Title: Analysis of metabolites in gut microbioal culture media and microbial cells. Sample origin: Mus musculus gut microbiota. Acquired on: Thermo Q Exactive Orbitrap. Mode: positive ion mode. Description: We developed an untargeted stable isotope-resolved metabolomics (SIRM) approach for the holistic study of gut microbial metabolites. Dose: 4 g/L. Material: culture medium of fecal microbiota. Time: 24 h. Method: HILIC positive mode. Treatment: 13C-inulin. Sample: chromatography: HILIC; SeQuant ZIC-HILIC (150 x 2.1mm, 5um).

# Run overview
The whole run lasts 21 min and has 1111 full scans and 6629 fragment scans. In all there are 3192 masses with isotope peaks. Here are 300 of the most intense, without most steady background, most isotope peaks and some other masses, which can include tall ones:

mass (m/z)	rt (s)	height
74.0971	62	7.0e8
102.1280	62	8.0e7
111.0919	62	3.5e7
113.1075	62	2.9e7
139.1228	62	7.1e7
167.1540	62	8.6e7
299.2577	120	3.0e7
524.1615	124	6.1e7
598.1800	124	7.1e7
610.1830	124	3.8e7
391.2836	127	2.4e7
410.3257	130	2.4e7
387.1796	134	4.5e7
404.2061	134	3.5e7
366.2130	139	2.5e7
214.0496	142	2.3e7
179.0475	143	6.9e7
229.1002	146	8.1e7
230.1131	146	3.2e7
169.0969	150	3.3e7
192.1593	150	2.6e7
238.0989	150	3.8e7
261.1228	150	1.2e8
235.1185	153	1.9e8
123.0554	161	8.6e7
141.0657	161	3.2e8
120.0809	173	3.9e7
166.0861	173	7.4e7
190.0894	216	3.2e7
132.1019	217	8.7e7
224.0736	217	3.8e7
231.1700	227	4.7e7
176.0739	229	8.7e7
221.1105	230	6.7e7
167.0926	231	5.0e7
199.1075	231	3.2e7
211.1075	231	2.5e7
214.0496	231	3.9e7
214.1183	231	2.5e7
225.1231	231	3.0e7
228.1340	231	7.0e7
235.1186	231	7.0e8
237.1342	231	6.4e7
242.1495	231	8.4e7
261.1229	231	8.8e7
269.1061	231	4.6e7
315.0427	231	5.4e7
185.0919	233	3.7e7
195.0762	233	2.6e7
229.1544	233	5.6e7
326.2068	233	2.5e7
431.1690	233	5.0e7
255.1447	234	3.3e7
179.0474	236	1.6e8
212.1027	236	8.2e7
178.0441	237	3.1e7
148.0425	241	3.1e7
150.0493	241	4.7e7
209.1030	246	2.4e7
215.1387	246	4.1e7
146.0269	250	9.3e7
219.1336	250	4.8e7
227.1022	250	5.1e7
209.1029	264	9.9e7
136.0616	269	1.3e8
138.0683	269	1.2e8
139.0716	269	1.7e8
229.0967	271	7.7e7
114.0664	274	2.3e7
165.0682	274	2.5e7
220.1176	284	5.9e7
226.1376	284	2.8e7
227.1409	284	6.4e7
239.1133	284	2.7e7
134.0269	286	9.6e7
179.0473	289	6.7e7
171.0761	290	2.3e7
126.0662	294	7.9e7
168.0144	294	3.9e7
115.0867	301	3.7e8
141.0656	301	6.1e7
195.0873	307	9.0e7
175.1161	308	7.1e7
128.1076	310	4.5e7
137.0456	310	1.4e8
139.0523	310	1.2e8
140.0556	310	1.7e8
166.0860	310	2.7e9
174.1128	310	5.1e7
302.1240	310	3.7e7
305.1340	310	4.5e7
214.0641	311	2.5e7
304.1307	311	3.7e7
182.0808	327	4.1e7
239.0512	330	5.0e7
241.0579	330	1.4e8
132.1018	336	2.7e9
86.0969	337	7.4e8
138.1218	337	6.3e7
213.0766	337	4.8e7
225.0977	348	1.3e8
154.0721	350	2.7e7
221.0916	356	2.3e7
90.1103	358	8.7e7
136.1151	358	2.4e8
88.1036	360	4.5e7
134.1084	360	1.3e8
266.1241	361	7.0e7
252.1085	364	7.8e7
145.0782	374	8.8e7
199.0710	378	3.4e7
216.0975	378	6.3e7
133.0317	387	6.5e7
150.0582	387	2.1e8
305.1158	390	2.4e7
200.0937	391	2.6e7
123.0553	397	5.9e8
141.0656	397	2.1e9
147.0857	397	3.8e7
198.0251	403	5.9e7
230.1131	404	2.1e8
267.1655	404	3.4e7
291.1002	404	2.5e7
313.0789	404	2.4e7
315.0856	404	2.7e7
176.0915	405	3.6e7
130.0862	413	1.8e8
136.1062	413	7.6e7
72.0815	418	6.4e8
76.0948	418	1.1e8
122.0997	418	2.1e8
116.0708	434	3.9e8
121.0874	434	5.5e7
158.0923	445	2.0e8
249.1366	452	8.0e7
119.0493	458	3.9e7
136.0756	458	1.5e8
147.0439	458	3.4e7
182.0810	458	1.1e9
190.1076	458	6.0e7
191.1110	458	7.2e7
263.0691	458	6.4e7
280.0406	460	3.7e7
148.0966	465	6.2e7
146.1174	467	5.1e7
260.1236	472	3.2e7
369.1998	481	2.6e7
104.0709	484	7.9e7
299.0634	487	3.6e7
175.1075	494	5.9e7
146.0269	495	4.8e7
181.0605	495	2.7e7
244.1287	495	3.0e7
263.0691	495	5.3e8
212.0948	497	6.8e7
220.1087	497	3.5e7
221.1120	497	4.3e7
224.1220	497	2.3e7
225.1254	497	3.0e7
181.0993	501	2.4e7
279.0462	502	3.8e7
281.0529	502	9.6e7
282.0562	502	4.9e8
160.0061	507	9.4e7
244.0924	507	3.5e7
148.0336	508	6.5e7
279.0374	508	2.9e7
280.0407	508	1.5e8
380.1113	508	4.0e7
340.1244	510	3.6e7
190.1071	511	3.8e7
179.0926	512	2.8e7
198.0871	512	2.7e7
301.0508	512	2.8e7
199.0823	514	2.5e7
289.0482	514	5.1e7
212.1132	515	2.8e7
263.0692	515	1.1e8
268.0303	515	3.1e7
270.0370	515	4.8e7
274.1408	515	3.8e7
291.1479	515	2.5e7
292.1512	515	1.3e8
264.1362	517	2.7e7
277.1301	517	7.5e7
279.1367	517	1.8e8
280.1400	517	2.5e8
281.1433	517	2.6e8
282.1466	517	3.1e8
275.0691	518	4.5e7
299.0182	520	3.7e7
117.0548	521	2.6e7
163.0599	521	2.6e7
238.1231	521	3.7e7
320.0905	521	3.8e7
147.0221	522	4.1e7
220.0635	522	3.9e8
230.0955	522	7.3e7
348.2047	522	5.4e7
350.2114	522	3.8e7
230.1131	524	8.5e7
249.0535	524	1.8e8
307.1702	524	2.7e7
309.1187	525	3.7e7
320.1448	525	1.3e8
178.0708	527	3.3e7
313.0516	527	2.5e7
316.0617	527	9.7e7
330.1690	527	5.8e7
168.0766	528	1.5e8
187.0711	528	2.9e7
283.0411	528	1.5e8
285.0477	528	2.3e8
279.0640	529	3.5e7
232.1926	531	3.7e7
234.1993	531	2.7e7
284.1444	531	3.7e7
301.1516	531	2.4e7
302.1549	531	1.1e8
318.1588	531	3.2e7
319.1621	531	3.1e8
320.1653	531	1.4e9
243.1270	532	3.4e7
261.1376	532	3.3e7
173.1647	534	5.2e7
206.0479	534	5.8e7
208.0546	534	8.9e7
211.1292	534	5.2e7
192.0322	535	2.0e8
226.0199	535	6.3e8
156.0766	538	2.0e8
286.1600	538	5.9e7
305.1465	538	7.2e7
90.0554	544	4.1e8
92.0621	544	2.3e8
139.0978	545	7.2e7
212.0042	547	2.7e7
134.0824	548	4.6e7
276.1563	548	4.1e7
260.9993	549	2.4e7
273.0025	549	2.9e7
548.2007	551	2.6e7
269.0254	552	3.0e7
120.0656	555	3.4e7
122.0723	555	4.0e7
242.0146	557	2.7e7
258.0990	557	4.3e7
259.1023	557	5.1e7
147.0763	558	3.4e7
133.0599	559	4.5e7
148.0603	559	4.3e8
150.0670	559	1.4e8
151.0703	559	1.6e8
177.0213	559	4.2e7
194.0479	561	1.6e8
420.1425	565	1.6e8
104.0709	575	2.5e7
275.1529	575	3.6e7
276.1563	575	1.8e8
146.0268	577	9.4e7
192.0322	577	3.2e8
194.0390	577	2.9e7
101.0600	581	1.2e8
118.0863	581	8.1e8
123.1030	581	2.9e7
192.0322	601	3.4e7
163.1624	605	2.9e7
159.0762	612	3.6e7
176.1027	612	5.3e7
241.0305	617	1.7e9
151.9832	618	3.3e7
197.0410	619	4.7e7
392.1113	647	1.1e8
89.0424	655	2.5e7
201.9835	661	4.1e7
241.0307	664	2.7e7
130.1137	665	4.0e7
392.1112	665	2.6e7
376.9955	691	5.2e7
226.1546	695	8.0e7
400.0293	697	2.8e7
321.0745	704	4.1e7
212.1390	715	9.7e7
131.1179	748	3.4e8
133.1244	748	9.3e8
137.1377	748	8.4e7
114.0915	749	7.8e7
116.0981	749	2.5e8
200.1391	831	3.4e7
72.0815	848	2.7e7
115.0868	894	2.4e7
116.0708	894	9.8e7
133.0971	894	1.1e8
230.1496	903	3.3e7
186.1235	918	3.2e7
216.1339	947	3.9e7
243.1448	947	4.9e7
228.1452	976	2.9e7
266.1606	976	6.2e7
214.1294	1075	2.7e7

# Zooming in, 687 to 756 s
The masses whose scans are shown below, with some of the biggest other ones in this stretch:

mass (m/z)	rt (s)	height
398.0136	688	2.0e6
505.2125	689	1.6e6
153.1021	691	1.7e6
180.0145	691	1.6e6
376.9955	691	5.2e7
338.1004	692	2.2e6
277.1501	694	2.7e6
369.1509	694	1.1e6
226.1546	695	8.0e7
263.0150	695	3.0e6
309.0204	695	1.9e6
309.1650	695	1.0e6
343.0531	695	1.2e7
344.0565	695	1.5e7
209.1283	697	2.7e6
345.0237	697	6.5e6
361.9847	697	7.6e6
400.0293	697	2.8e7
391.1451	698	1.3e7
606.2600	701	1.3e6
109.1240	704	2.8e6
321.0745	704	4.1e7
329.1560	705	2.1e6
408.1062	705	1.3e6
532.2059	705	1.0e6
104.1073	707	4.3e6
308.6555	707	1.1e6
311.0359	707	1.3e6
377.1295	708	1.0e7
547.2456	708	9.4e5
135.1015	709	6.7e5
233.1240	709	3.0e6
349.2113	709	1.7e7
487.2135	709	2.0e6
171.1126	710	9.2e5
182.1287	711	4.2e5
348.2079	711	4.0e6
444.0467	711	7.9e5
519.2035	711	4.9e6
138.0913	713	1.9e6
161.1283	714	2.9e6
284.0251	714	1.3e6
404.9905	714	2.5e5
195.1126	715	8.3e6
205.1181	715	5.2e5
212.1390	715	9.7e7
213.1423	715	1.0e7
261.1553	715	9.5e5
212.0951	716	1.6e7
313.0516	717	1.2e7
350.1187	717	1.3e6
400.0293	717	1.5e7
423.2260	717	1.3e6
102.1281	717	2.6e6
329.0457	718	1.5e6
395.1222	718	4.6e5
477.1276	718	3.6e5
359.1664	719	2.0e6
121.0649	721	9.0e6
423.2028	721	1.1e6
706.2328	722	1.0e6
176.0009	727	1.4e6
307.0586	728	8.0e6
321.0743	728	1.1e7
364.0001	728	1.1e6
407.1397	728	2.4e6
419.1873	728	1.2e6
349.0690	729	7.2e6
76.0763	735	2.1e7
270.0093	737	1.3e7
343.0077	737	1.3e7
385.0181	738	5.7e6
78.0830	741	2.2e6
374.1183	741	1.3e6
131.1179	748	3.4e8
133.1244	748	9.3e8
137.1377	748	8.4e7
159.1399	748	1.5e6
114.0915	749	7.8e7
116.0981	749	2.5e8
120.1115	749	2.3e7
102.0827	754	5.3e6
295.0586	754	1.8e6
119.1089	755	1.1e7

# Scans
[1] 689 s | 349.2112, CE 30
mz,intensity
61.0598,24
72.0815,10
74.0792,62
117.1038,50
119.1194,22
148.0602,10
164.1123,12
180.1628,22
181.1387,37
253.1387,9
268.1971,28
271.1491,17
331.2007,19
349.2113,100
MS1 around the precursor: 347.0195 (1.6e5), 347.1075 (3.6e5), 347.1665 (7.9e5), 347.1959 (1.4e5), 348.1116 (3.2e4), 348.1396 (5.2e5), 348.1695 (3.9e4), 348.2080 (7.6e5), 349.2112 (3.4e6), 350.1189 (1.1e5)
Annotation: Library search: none. Formula: undetermined. Losses from the precursor: H2O to 331.2007. By mass alone: 72.0815 C4H10N+.

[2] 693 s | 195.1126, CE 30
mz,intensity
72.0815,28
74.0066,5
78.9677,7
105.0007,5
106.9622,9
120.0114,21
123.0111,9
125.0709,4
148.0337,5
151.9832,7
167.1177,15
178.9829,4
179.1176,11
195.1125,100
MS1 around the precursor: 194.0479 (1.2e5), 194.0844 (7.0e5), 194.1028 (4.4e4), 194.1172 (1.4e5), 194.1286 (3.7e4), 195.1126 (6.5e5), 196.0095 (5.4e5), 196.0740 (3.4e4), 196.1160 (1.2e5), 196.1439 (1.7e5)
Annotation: Best ion formula, uncertain: C10H15N2O2+. The call may need more than this one scan.

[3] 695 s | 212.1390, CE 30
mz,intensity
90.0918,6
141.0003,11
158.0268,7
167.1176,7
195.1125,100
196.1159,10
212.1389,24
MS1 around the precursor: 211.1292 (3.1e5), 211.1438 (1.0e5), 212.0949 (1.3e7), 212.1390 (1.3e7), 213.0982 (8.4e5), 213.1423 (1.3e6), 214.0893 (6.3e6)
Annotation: The ion is C10H18N3O2+. Likely class: Carboxylic acids and derivatives.
Chance of each structure: NCCCC1NC(=O)C2CCCN2C1=O as [M+H]+, p=0.34; O=C1C2CCCN2C(=O)C2CCCN12 as [M+NH4]+, p=0.07; not listed, p=0.59
Peaks: 90.0918 C4H12NO+; 167.1176 C9H15N2O+ (loss of CH3NO); 195.1125 C10H15N2O2+ (loss of NH3); 212.1389 C10H18N3O2+ (precursor)

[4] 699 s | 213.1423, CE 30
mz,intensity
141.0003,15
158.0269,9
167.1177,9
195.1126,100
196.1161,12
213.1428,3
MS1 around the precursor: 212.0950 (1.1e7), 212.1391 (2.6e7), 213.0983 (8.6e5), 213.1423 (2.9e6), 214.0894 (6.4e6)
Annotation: The ion is C10H18N3O2+. What was isolated is the M+1 isotope of that ion.

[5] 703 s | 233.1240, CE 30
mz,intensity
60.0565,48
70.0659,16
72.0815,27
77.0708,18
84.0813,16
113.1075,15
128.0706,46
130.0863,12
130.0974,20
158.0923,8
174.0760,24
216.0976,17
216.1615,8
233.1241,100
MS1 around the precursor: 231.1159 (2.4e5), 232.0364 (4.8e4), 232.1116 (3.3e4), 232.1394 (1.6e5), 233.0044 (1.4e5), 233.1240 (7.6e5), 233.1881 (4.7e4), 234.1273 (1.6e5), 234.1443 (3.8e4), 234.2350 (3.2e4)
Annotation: Ion C8H17N4O4+, likely [M+H]+ of C8H16N4O4; structure open.
Chance of each structure for C8H16N4O4 [M+H]+: 5-carbamimidamido-2-(carboxymethylamino)pentanoic acid, N=C(N)NCCCC(NCC(=O)O)C(=O)O, p=0.13; not listed, p=0.87
Peaks: 70.0659 C4H8N+; 72.0815 C4H10N+; 77.0708 C2H9N2O+; 84.0813 C5H10N+; 113.1075 C6H13N2+; 128.0706 C6H10NO2+; 130.0863 C6H12NO2+; 130.0974 C5H12N3O+; 158.0923 C6H12N3O2+ (loss of C2H5NO2); 174.0760 C7H12NO4+ (loss of CH5N3); 216.0976 C8H14N3O4+ (loss of NH3); 233.1241 C8H17N4O4+ (precursor)

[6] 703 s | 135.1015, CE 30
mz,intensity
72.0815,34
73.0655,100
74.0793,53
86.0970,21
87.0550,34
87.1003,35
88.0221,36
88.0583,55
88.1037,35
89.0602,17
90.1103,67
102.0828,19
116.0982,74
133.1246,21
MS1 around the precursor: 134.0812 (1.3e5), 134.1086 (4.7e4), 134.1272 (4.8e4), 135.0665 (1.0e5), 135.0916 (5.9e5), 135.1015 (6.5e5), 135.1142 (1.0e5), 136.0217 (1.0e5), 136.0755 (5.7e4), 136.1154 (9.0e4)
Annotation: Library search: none. Formula: undetermined. By mass alone: 86.0970 C5H12N+, 73.0655 C4H9O+. The spectrum may be mixed.

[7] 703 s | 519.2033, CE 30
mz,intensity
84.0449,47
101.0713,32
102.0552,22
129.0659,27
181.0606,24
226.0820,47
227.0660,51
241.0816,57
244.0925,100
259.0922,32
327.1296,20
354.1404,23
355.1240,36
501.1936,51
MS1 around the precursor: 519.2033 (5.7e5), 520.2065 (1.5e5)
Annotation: Ion C19H31N6O11+, likely [M+H]+ of C19H30N6O11; structure open.
Peaks: 84.0449 C4H6NO+; 101.0713 C4H9N2O+; 102.0552 C4H8NO2+; 129.0659 C5H9N2O2+; 181.0606 C8H9N2O3+; 226.0820 C9H12N3O4+; 227.0660 C9H11N2O5+; 241.0816 C10H13N2O5+; 244.0925 C9H14N3O5+; 259.0922 C10H15N2O6+; 501.1936 C19H29N6O10+ (loss of H2O)

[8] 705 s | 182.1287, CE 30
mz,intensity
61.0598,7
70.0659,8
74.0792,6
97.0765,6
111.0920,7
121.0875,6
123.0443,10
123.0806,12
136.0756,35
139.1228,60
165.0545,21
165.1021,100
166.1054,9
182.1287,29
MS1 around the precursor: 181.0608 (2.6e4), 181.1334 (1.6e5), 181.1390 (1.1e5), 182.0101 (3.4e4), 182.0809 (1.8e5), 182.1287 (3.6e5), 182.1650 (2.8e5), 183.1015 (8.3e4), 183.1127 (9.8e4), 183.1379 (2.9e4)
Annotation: The ion is C9H16N3O+.
Peaks: 70.0659 C4H8N+; 97.0765 C5H9N2+ (loss of C4H7NO); 111.0920 C6H11N2+ (loss of C3H5NO); 123.0806 C8H11O+ (loss of CH5N3); 136.0756 C8H10NO+ (loss of CH6N2); 139.1228 C8H15N2+ (loss of HNCO); 165.1021 C9H13N2O+ (loss of NH3); 182.1287 C9H16N3O+ (precursor)

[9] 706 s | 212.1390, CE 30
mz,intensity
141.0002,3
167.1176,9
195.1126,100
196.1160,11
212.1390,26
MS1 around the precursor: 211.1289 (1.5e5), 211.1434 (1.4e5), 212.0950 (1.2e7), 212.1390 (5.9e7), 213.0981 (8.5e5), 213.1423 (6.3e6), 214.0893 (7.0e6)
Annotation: The ion is C10H18N3O2+. Likely class: Carboxylic acids and derivatives.
Peaks: 167.1176 C9H15N2O+ (loss of CH3NO); 195.1126 C10H15N2O2+ (loss of NH3); 212.1390 C10H18N3O2+ (precursor)

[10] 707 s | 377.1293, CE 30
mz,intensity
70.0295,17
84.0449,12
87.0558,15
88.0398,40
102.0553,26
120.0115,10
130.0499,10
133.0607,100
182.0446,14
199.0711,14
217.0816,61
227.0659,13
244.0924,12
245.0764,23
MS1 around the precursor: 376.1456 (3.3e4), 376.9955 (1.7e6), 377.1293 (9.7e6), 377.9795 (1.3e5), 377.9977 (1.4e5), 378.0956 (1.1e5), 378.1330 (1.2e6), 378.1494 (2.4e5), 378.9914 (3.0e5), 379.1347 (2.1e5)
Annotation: Ion C13H21N4O9+, likely [M+H]+ of C13H20N4O9; structure open.
Chance of each structure for C13H20N4O9 [M+H]+: Asp-Glu-Asn, NC(=O)CC(NC(=O)C(CCC(=O)O)NC(=O)C(N)CC(=O)O)C(=O)O, p=0.46; Glu-Asp-Asn, NC(=O)CC(NC(=O)C(CC(=O)O)NC(=O)C(N)CCC(=O)O)C(=O)O, p=0.03; not listed, p=0.51
Peaks: 70.0295 C3H4NO+; 84.0449 C4H6NO+; 87.0558 C3H7N2O+; 88.0398 C3H6NO2+; 102.0553 C4H8NO2+; 130.0499 C5H8NO3+; 133.0607 C4H9N2O3+; 182.0446 C8H8NO4+; 199.0711 C8H11N2O4+; 217.0816 C8H13N2O5+; 227.0659 C9H11N2O5+; 244.0924 C9H14N3O5+; 245.0764 C9H13N2O6+

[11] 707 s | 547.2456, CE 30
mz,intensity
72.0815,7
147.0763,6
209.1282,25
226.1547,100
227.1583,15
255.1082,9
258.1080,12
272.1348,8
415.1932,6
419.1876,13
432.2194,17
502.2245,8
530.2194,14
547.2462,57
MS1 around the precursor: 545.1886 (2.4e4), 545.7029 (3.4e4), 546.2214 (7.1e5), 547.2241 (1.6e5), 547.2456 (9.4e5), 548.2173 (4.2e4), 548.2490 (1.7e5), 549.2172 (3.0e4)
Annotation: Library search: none. Ranked ion formulas (unconfirmed): C19H39N4O14+, score 0.70; C20H35N8O10+, score 0.16. Assuming C19H39N4O14+: fragments: 530.2194 C19H36N3O14+, 502.2245 C18H36N3O13+, 432.2194 C15H34N3O11+, 419.1876 C14H31N2O12+, 415.1932 C15H31N2O11+, 272.1348 C9H22NO8+, 258.1080 C10H16N3O5+, 226.1547 C11H20N3O2+, 209.1282 C11H17N2O2+, 147.0763 C5H11N2O3+, 72.0815 C4H10N+. Losses from the precursor: NH3 to 530.2194.

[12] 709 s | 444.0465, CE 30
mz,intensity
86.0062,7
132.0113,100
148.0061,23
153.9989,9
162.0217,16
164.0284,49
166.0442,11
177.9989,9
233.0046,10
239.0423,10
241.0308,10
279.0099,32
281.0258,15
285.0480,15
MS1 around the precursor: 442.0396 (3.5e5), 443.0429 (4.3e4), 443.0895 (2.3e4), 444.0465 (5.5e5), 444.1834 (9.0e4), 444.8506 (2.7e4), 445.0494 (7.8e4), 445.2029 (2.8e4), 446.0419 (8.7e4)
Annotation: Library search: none. Ranked ion formulas (unconfirmed): C12H19N3O11PS+, score 0.36.

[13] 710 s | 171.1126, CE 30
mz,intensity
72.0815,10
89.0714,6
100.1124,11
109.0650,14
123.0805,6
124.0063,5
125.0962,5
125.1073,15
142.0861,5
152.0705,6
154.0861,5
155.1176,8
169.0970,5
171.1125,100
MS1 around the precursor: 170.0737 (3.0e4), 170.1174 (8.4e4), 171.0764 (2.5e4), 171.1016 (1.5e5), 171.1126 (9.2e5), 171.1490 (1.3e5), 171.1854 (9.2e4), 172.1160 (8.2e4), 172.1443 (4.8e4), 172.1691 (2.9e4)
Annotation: Ion C8H15N2O2+, likely [M+H]+ of C8H14N2O2; structure open.
Chance of each structure for C8H14N2O2 [M+H]+: 2-methyl-5-propan-2-yl-2,5-dihydropyrazine-3,6-diol, CC1N=C(O)C(C(C)C)N=C1O, p=0.16; 1,5-diazecane-2,6-dione, O=C1CCCCNC(=O)CCN1, p=0.03; not listed, p=0.81
Peaks: 72.0815 C4H10N+ (loss of C4H5NO2); 89.0714 C3H9N2O+ (loss of C5H6O); 100.1124 C6H14N+ (loss of C2HNO2); 109.0650 C7H9O+ (loss of CH6N2O); 125.1073 C7H13N2+ (loss of CH2O2); 142.0861 C7H12NO2+ (loss of CH3N); 154.0861 C8H12NO2+ (loss of NH3); 171.1125 C8H15N2O2+ (precursor)

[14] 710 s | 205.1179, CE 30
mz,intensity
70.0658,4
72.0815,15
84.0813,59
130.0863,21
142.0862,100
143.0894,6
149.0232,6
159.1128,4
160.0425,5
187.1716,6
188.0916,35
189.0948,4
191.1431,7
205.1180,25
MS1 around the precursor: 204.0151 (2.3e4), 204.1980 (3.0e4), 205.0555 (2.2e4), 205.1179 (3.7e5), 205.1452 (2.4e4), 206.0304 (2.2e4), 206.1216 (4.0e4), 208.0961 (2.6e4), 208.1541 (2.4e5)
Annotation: [M+H]+ of C8H16N2O4, probably CML - carboxymethyl lysine, NC(CCCCNCC(=O)O)C(=O)O. Likely class: Carboxylic acids and derivatives.
Chance of each structure for C8H16N2O4 [M+H]+: CML - carboxymethyl lysine, NC(CCCCNCC(=O)O)C(=O)O, p=0.71; N-(1-Carboxymethyl)-lysine, NCCCCC(NCC(=O)O)C(=O)O, p=0.05; not listed, p=0.24
Peaks: 70.0658 C4H8N+; 72.0815 C4H10N+; 84.0813 C5H10N+; 130.0863 C6H12NO2+ (loss of C2H5NO2); 142.0862 C7H12NO2+ (loss of CH5NO2); 188.0916 C8H14NO4+ (loss of NH3); 205.1180 C8H17N2O4+ (precursor)

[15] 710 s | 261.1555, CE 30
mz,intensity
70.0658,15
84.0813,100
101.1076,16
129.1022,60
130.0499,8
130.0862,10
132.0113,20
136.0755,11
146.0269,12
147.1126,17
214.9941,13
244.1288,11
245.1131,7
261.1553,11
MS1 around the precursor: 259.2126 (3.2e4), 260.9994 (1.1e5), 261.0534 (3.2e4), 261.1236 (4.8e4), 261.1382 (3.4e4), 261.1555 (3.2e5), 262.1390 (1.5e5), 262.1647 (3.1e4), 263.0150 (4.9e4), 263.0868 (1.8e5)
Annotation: Best ion formula, uncertain: C10H21N4O4+. Likely class: Carboxylic acids and derivatives.
Chance of each structure for C10H20N4O4 [M+H]+: Lys-Asn, NCCCCC(N)C(=O)NC(CC(N)=O)C(=O)O, p=0.05; glycylglycyllysine, NCCCCC(NC(=O)CNC(=O)CN)C(=O)O, p=0.04; Asparaginyl-Lysine, NCCCCC(NC(=O)C(N)CC(N)=O)C(=O)O, p=0.04; not listed, p=0.87
Peaks: 70.0658 C4H8N+; 84.0813 C5H10N+; 101.1076 C5H13N2+; 129.1022 C6H13N2O+; 130.0499 C5H8NO3+; 130.0862 C6H12NO2+; 136.0755 C8H10NO+; 147.1126 C6H15N2O2+; 244.1288 C10H18N3O4+ (loss of NH3); 261.1553 C10H21N4O4+ (precursor)

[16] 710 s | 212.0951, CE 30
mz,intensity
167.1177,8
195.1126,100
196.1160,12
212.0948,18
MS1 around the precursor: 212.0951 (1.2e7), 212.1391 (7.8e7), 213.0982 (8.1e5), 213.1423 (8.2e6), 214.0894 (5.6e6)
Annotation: Best ion formula, uncertain: C7H18NO4S+. Much of the strong signal is not assigned to this ion. The spectrum may be mixed.

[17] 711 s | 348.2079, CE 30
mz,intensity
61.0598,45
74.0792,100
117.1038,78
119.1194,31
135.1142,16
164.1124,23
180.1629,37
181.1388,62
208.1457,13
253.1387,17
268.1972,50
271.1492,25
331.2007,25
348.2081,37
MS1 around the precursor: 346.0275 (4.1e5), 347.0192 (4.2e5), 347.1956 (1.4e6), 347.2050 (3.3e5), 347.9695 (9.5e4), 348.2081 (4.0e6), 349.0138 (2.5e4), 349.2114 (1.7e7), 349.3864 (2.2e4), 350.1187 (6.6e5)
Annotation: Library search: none. Formula: undetermined.

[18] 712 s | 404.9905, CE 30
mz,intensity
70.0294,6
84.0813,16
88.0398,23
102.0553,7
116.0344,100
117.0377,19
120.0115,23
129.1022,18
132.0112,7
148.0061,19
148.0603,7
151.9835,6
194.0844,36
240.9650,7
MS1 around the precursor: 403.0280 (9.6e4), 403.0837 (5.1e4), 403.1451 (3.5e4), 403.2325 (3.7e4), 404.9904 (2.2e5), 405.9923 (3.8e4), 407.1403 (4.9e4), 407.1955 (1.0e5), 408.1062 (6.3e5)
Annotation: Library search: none. Formula: undetermined. By mass alone: 129.1022 C6H13N2O+, 116.0344 C4H6NO3+, 102.0553 C4H8NO2+, 88.0398 C3H6NO2+, 84.0813 C5H10N+, 70.0294 C3H4NO+.

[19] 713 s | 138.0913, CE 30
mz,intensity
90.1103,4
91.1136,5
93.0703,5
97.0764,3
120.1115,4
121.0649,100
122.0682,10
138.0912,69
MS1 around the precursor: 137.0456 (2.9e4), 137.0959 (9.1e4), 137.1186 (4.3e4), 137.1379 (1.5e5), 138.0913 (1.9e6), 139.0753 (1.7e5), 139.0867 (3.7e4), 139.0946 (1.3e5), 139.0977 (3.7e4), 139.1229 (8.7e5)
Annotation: The ion is C8H12NO+.
Peaks: 93.0703 C7H9+ (loss of CH3NO); 121.0649 C8H9O+ (loss of NH3); 138.0912 C8H12NO+ (precursor)

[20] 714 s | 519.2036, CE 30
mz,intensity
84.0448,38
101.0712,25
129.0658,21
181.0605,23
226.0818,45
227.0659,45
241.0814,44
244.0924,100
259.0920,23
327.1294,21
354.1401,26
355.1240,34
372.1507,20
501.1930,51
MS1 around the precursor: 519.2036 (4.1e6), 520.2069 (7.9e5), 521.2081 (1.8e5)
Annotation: Ion C19H31N6O11+, likely [M+H]+ of C19H30N6O11; structure open. Likely class: Polypeptides.
Peaks: 84.0448 C4H6NO+; 101.0712 C4H9N2O+; 129.0658 C5H9N2O2+; 181.0605 C8H9N2O3+; 226.0818 C9H12N3O4+; 227.0659 C9H11N2O5+; 241.0814 C10H13N2O5+; 244.0924 C9H14N3O5+; 259.0920 C10H15N2O6+; 501.1930 C19H29N6O10+ (loss of H2O)

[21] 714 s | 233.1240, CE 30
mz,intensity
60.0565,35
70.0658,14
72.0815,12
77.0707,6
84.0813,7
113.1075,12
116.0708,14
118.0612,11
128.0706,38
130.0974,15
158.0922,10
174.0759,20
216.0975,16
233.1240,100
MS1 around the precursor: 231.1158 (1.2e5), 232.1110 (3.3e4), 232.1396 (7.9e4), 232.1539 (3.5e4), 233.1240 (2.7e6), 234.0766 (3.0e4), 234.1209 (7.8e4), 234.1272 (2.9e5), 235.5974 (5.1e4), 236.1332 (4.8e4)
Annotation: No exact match. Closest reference: Octopine, CC(NC(CCCN=C(N)N)C(=O)O)C(=O)O ([M+H]+ 247.1401), shifted by -14.0157 (-CH2). 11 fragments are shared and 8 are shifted. Likely C8H16N4O4, observed as [M+H]+. Likely change: one CH2 fewer (demethylated form or lower homolog). The formula is firmer than the structure.
Peaks: 70.0658 C4H8N+; 72.0815 C4H10N+; 84.0813 C5H10N+; 116.0708 C5H10NO2+; 128.0706 C6H10NO2+; 130.0974 C5H12N3O+; 158.0922 C6H12N3O2+ (loss of C2H5NO2); 174.0759 C7H12NO4+ (loss of CH5N3); 216.0975 C8H14N3O4+ (loss of NH3); 233.1240 C8H17N4O4+ (precursor)

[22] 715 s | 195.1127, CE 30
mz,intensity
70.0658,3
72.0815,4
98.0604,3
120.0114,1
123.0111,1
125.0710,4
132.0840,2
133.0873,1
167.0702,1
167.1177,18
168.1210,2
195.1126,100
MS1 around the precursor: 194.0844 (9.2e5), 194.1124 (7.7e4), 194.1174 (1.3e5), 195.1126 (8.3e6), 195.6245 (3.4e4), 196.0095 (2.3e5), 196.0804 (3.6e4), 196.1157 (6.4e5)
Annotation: Appears at about the same time as scan 9, whose fragments include this mass, so it may be a piece formed before the scan. From this scan alone: Ion C10H15N2O2+, likely [M+H]+ of C10H14N2O2; structure open.
Chance of each structure for C10H14N2O2 [M+H]+: O=C1C2CCCN2C(=O)C2CCCN12, p=0.45; C=CCC1NC(=O)C2CCCN2C1=O, p=0.07; CC(C)=C1NC(=O)C2CCCN2C1=O (in silico), p=0.04; 3,6-bis(prop-2-enyl)piperazine-2,5-dione, C=CCC1NC(=O)C(CC=C)NC1=O, p=0.03; not listed, p=0.41
Peaks: 70.0658 C4H8N+; 72.0815 C4H10N+; 98.0604 C5H8NO+ (loss of C5H7NO); 125.0710 C6H9N2O+ (loss of C4H6O); 167.1177 C9H15N2O+ (loss of CO); 195.1126 C10H15N2O2+ (precursor)

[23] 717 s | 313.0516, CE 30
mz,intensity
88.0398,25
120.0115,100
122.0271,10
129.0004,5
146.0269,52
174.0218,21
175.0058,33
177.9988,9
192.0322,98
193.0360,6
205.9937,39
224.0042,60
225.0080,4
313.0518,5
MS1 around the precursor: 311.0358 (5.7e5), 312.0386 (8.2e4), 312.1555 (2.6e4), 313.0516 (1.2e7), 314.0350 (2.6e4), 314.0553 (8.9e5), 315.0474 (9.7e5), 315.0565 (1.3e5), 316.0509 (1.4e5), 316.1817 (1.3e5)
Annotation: Ion C9H17N2O6S2+, likely [M+H]+ of C9H16N2O6S2; structure open. Likely class: Carboxylic acids and derivatives.
Peaks: 88.0398 C3H6NO2+; 120.0115 C3H6NO2S+; 122.0271 C3H8NO2S+; 129.0004 C5H5O2S+; 146.0269 C5H8NO2S+; 174.0218 C6H8NO3S+; 175.0058 C6H7O4S+; 177.9988 C5H8NO2S2+; 192.0322 C6H10NO4S+; 205.9937 C6H8NO3S2+; 224.0042 C6H10NO4S2+ (loss of C3H7NO2); 313.0518 C9H17N2O6S2+ (precursor)

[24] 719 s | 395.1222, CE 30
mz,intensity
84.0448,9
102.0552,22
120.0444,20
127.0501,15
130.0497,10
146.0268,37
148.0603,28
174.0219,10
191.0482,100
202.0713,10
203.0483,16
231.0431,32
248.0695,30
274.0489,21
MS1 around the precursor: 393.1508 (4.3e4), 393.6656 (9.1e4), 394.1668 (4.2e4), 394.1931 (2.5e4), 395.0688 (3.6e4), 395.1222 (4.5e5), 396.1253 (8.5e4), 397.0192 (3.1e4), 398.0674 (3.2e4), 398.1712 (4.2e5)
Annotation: Best ion formula, uncertain: C13H23N4O8S+. Another ion of the same compound would help confirm this.
Peaks: 84.0448 C4H6NO+; 102.0552 C4H8NO2+; 120.0444 C7H6NO+; 127.0501 C5H7N2O2+; 130.0497 C5H8NO3+; 146.0268 C5H8NO2S+; 148.0603 C5H10NO4+; 174.0219 C6H8NO3S+; 191.0482 C6H11N2O3S+; 202.0713 C8H12NO5+; 203.0483 C7H11N2O3S+; 231.0431 C8H11N2O4S+; 248.0695 C8H14N3O4S+; 274.0489 C9H12N3O5S+

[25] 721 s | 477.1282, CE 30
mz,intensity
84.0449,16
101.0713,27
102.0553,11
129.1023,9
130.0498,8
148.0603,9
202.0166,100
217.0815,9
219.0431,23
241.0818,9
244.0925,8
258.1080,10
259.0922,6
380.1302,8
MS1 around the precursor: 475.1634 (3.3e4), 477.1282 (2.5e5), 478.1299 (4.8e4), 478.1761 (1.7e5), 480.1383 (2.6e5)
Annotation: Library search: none. Formula: undetermined. By mass alone: 130.0498 C5H8NO3+, 129.1023 C6H13N2O+, 102.0553 C4H8NO2+, 101.0713 C4H9N2O+, 84.0449 C4H6NO+.

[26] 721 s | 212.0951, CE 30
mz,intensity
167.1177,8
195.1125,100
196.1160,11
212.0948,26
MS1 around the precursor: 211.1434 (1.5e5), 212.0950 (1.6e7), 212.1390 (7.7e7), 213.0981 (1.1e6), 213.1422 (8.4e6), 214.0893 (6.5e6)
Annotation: Best ion formula, uncertain: C7H18NO4S+. Much of the strong signal is not assigned to this ion. The spectrum may be mixed.

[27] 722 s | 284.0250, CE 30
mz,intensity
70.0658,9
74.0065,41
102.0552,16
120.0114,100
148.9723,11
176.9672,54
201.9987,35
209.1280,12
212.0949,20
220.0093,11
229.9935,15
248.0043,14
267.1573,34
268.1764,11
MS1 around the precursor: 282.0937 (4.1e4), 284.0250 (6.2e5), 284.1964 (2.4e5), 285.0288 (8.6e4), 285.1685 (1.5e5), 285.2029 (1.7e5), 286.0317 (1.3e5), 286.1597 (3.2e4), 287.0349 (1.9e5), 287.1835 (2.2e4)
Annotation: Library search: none. Formula: undetermined. Losses from the precursor: 2 H2O to 248.0043, 3 H2O to 229.9935, CH2O2 + H2O to 220.0093. By mass alone: 70.0658 C4H8N+.

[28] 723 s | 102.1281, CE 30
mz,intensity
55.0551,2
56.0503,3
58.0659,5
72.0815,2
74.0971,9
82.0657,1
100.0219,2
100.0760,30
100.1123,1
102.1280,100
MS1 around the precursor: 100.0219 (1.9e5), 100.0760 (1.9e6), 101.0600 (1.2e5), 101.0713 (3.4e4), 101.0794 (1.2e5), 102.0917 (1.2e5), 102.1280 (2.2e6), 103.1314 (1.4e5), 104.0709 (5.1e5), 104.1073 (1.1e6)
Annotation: Best ion formula, uncertain: C6H16N+. The call may need more than this one scan.

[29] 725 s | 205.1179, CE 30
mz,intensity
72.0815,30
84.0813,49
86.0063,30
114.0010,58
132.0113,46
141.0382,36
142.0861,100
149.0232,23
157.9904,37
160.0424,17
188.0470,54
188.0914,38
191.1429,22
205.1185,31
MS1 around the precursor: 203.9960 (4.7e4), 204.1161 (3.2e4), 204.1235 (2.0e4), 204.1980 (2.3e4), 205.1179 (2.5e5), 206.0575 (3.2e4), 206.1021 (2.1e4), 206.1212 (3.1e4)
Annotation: Best ion formula, uncertain: C8H17N2O4+. Much of the strong signal is not assigned to this ion.

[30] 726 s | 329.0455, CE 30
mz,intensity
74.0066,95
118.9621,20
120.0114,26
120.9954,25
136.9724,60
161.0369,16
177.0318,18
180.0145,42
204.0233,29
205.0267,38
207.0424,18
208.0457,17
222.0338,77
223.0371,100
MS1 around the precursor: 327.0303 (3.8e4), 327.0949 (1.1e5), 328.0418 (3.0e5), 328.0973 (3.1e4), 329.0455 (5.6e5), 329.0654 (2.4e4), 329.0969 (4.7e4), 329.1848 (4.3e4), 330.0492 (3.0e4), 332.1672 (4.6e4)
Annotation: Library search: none. Formula: undetermined.

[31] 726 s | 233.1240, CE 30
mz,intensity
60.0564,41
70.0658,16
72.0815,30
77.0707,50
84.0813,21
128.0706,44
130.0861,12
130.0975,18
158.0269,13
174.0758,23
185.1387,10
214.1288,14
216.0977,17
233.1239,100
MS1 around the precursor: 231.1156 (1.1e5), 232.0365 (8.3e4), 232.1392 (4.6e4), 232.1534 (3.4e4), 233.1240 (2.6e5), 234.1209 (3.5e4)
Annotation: Ion C8H17N4O4+, likely [M+H]+ of C8H16N4O4; structure open. Likely class: Carboxylic acids and derivatives. A better scan would help confirm this.
Chance of each structure for C8H16N4O4 [M+H]+: 5-carbamimidamido-2-(carboxymethylamino)pentanoic acid, N=C(N)NCCCC(NCC(=O)O)C(=O)O, p=0.12; not listed, p=0.88
Peaks: 70.0658 C4H8N+; 72.0815 C4H10N+; 77.0707 C2H9N2O+; 84.0813 C5H10N+; 128.0706 C6H10NO2+; 130.0861 C6H12NO2+; 130.0975 C5H12N3O+; 174.0758 C7H12NO4+ (loss of CH5N3); 216.0977 C8H14N3O4+ (loss of NH3); 233.1239 C8H17N4O4+ (precursor)

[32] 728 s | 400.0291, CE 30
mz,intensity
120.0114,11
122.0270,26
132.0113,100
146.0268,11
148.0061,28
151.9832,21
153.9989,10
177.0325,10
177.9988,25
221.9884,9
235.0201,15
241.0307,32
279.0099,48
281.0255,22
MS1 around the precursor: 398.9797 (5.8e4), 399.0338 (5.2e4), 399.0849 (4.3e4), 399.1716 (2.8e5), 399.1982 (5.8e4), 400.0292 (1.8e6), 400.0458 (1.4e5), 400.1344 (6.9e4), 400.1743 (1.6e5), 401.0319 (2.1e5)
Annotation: Ion C11H18N3O7S3+, likely [M+H]+ of C11H17N3O7S3; structure open.
Chance of each structure for C11H17N3O7S3 [M+H]+: NC(CSSCC(NC(=O)C1CSC(C(=O)O)N1)C(=O)O)C(=O)O (in silico), p=0.13; NC(CSSCC(NC(=O)C1NC(C(=O)O)CS1)C(=O)O)C(=O)O (in silico), p=0.03; not listed, p=0.84
Peaks: 120.0114 C3H6NO2S+; 122.0270 C3H8NO2S+; 132.0113 C4H6NO2S+; 146.0268 C5H8NO2S+; 148.0061 C4H6NO3S+; 177.0325 C5H9N2O3S+; 221.9884 C6H8NO4S2+; 235.0201 C7H11N2O3S2+; 241.0307 C6H13N2O4S2+; 279.0099 C8H11N2O5S2+; 281.0255 C8H13N2O5S2+

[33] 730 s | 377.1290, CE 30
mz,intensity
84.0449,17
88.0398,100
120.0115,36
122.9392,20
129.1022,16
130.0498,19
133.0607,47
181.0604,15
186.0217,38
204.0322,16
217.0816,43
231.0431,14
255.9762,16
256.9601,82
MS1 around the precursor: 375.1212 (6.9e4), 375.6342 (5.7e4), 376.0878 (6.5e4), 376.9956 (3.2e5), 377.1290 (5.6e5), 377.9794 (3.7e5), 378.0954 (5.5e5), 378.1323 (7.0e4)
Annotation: Ion C13H21N4O9+, likely [M+H]+ of C13H20N4O9; structure open. A better scan would help confirm this.
Chance of each structure for C13H20N4O9 [M+H]+: Asp-Glu-Asn, NC(=O)CC(NC(=O)C(CCC(=O)O)NC(=O)C(N)CC(=O)O)C(=O)O, p=0.41; Glu-Asp-Asn, NC(=O)CC(NC(=O)C(CC(=O)O)NC(=O)C(N)CCC(=O)O)C(=O)O, p=0.03; not listed, p=0.56
Peaks: 84.0449 C4H6NO+; 88.0398 C3H6NO2+; 129.1022 C6H13N2O+; 130.0498 C5H8NO3+; 133.0607 C4H9N2O3+; 181.0604 C8H9N2O3+; 217.0816 C8H13N2O5+

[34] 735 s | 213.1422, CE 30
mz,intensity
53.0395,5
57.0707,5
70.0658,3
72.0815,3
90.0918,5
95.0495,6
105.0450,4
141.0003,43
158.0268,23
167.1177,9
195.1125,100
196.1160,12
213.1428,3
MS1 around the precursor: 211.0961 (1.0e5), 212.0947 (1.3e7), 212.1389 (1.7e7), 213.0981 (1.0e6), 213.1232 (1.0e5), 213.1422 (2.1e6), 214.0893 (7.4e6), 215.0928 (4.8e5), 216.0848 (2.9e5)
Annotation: Best ion formula, uncertain: C10H18N3O2+. What was isolated is the M+1 isotope of that ion.

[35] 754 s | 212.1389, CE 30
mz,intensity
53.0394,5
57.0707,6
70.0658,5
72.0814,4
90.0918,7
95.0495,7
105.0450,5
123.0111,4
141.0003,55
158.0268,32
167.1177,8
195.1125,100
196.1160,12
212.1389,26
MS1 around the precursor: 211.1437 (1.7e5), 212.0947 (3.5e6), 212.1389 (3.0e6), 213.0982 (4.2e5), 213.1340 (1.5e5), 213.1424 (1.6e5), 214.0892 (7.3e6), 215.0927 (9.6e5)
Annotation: This mass peaks at the same time as that of scan 22, and the two masses fit one molecule, C10H14N2O2, as [M+H]+ there and [M+NH4]+ here. That would make the ion C10H18N3O2+.
Chance of each structure: NCCCC1NC(=O)C2CCCN2C1=O as [M+H]+, p=0.34; O=C1C2CCCN2C(=O)C2CCCN12 as [M+NH4]+, p=0.07; not listed, p=0.59
Peaks: 53.0394 C4H5+; 57.0707 C4H9+; 70.0658 C4H8N+; 72.0814 C4H10N+; 90.0918 C4H12NO+; 95.0495 C6H7O+; 105.0450 C6H5N2+; 167.1177 C9H15N2O+ (loss of CH3NO); 195.1125 C10H15N2O2+ (loss of NH3); 212.1389 C10H18N3O2+ (precursor)

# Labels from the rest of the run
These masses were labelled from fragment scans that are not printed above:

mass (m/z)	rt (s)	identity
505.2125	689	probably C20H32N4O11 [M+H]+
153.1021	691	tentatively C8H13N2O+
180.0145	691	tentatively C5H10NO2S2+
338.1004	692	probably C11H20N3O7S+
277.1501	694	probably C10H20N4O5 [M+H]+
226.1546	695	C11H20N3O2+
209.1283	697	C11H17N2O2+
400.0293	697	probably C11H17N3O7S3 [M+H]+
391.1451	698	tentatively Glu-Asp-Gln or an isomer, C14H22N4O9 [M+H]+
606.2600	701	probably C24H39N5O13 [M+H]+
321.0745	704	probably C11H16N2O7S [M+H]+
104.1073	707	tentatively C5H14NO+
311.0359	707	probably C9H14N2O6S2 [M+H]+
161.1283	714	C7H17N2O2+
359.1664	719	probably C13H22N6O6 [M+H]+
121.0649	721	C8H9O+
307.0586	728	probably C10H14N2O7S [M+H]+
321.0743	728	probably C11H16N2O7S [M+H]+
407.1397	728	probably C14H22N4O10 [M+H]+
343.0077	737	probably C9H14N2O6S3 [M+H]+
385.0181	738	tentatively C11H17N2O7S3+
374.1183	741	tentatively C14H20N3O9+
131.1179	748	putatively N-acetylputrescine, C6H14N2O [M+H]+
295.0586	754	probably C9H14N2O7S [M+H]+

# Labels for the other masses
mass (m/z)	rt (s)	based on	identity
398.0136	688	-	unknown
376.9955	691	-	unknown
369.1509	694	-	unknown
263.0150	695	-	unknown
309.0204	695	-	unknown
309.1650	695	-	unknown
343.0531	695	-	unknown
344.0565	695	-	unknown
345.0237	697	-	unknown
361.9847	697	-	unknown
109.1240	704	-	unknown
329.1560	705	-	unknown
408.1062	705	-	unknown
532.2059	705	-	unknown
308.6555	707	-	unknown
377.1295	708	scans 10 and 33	probably C13H20N4O9 [M+H]+
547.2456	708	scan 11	unknown
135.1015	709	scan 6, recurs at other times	unknown (perhaps background, or a peak's tail)
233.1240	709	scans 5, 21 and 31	probably C8H16N4O4 [M+H]+
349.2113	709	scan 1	unknown
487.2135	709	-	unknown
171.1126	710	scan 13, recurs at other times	probably C8H14N2O2 [M+H]+ (perhaps background, or a peak's tail)
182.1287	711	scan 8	C9H16N3O+
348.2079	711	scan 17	unknown
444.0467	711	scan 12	unknown
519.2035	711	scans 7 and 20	probably C19H30N6O11 [M+H]+
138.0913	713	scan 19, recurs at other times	C8H12NO+ (perhaps background, or a peak's tail)
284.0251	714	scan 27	unknown
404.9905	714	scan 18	unknown
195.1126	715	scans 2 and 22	probably C10H14N2O2 [M+H]+
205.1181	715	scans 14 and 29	likely CML - carboxymethyl lysine, C8H16N2O4 [M+H]+
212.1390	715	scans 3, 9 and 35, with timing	probably [M+NH4]+ of the molecule that gives 195.1126 (C10H14N2O2)
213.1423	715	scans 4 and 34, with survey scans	probably an isotope peak of 212.1390
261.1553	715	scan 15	tentatively C10H21N4O4+
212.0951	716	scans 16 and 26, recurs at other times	tentatively C7H18NO4S+ (the spectrum may be mixed) (perhaps background, or a peak's tail)
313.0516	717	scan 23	probably C9H16N2O6S2 [M+H]+
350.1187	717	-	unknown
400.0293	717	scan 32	probably C11H17N3O7S3 [M+H]+
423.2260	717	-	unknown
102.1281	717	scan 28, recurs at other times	tentatively C6H16N+ (perhaps background, or a peak's tail)
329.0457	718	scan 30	unknown
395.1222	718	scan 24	tentatively C13H23N4O8S+
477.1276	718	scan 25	unknown
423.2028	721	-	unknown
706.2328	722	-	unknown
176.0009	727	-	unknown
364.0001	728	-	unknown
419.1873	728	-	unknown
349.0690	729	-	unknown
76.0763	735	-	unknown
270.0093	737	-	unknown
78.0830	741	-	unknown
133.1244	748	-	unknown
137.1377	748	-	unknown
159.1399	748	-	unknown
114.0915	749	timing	probably [M+H-NH3]+ of the molecule that gives 131.1179 (putatively N-acetylputrescine)
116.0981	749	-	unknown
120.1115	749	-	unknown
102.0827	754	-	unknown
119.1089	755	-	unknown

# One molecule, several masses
- At 715 s, 2 masses probably come from one molecule, C10H14N2O2: 195.1126 [M+H]+ and 212.1390 [M+NH4]+.
- At 748 s, 2 masses probably come from one molecule, putatively N-acetylputrescine (C6H14N2O): 131.1179 [M+H]+ and 114.0915 [M+H-NH3]+.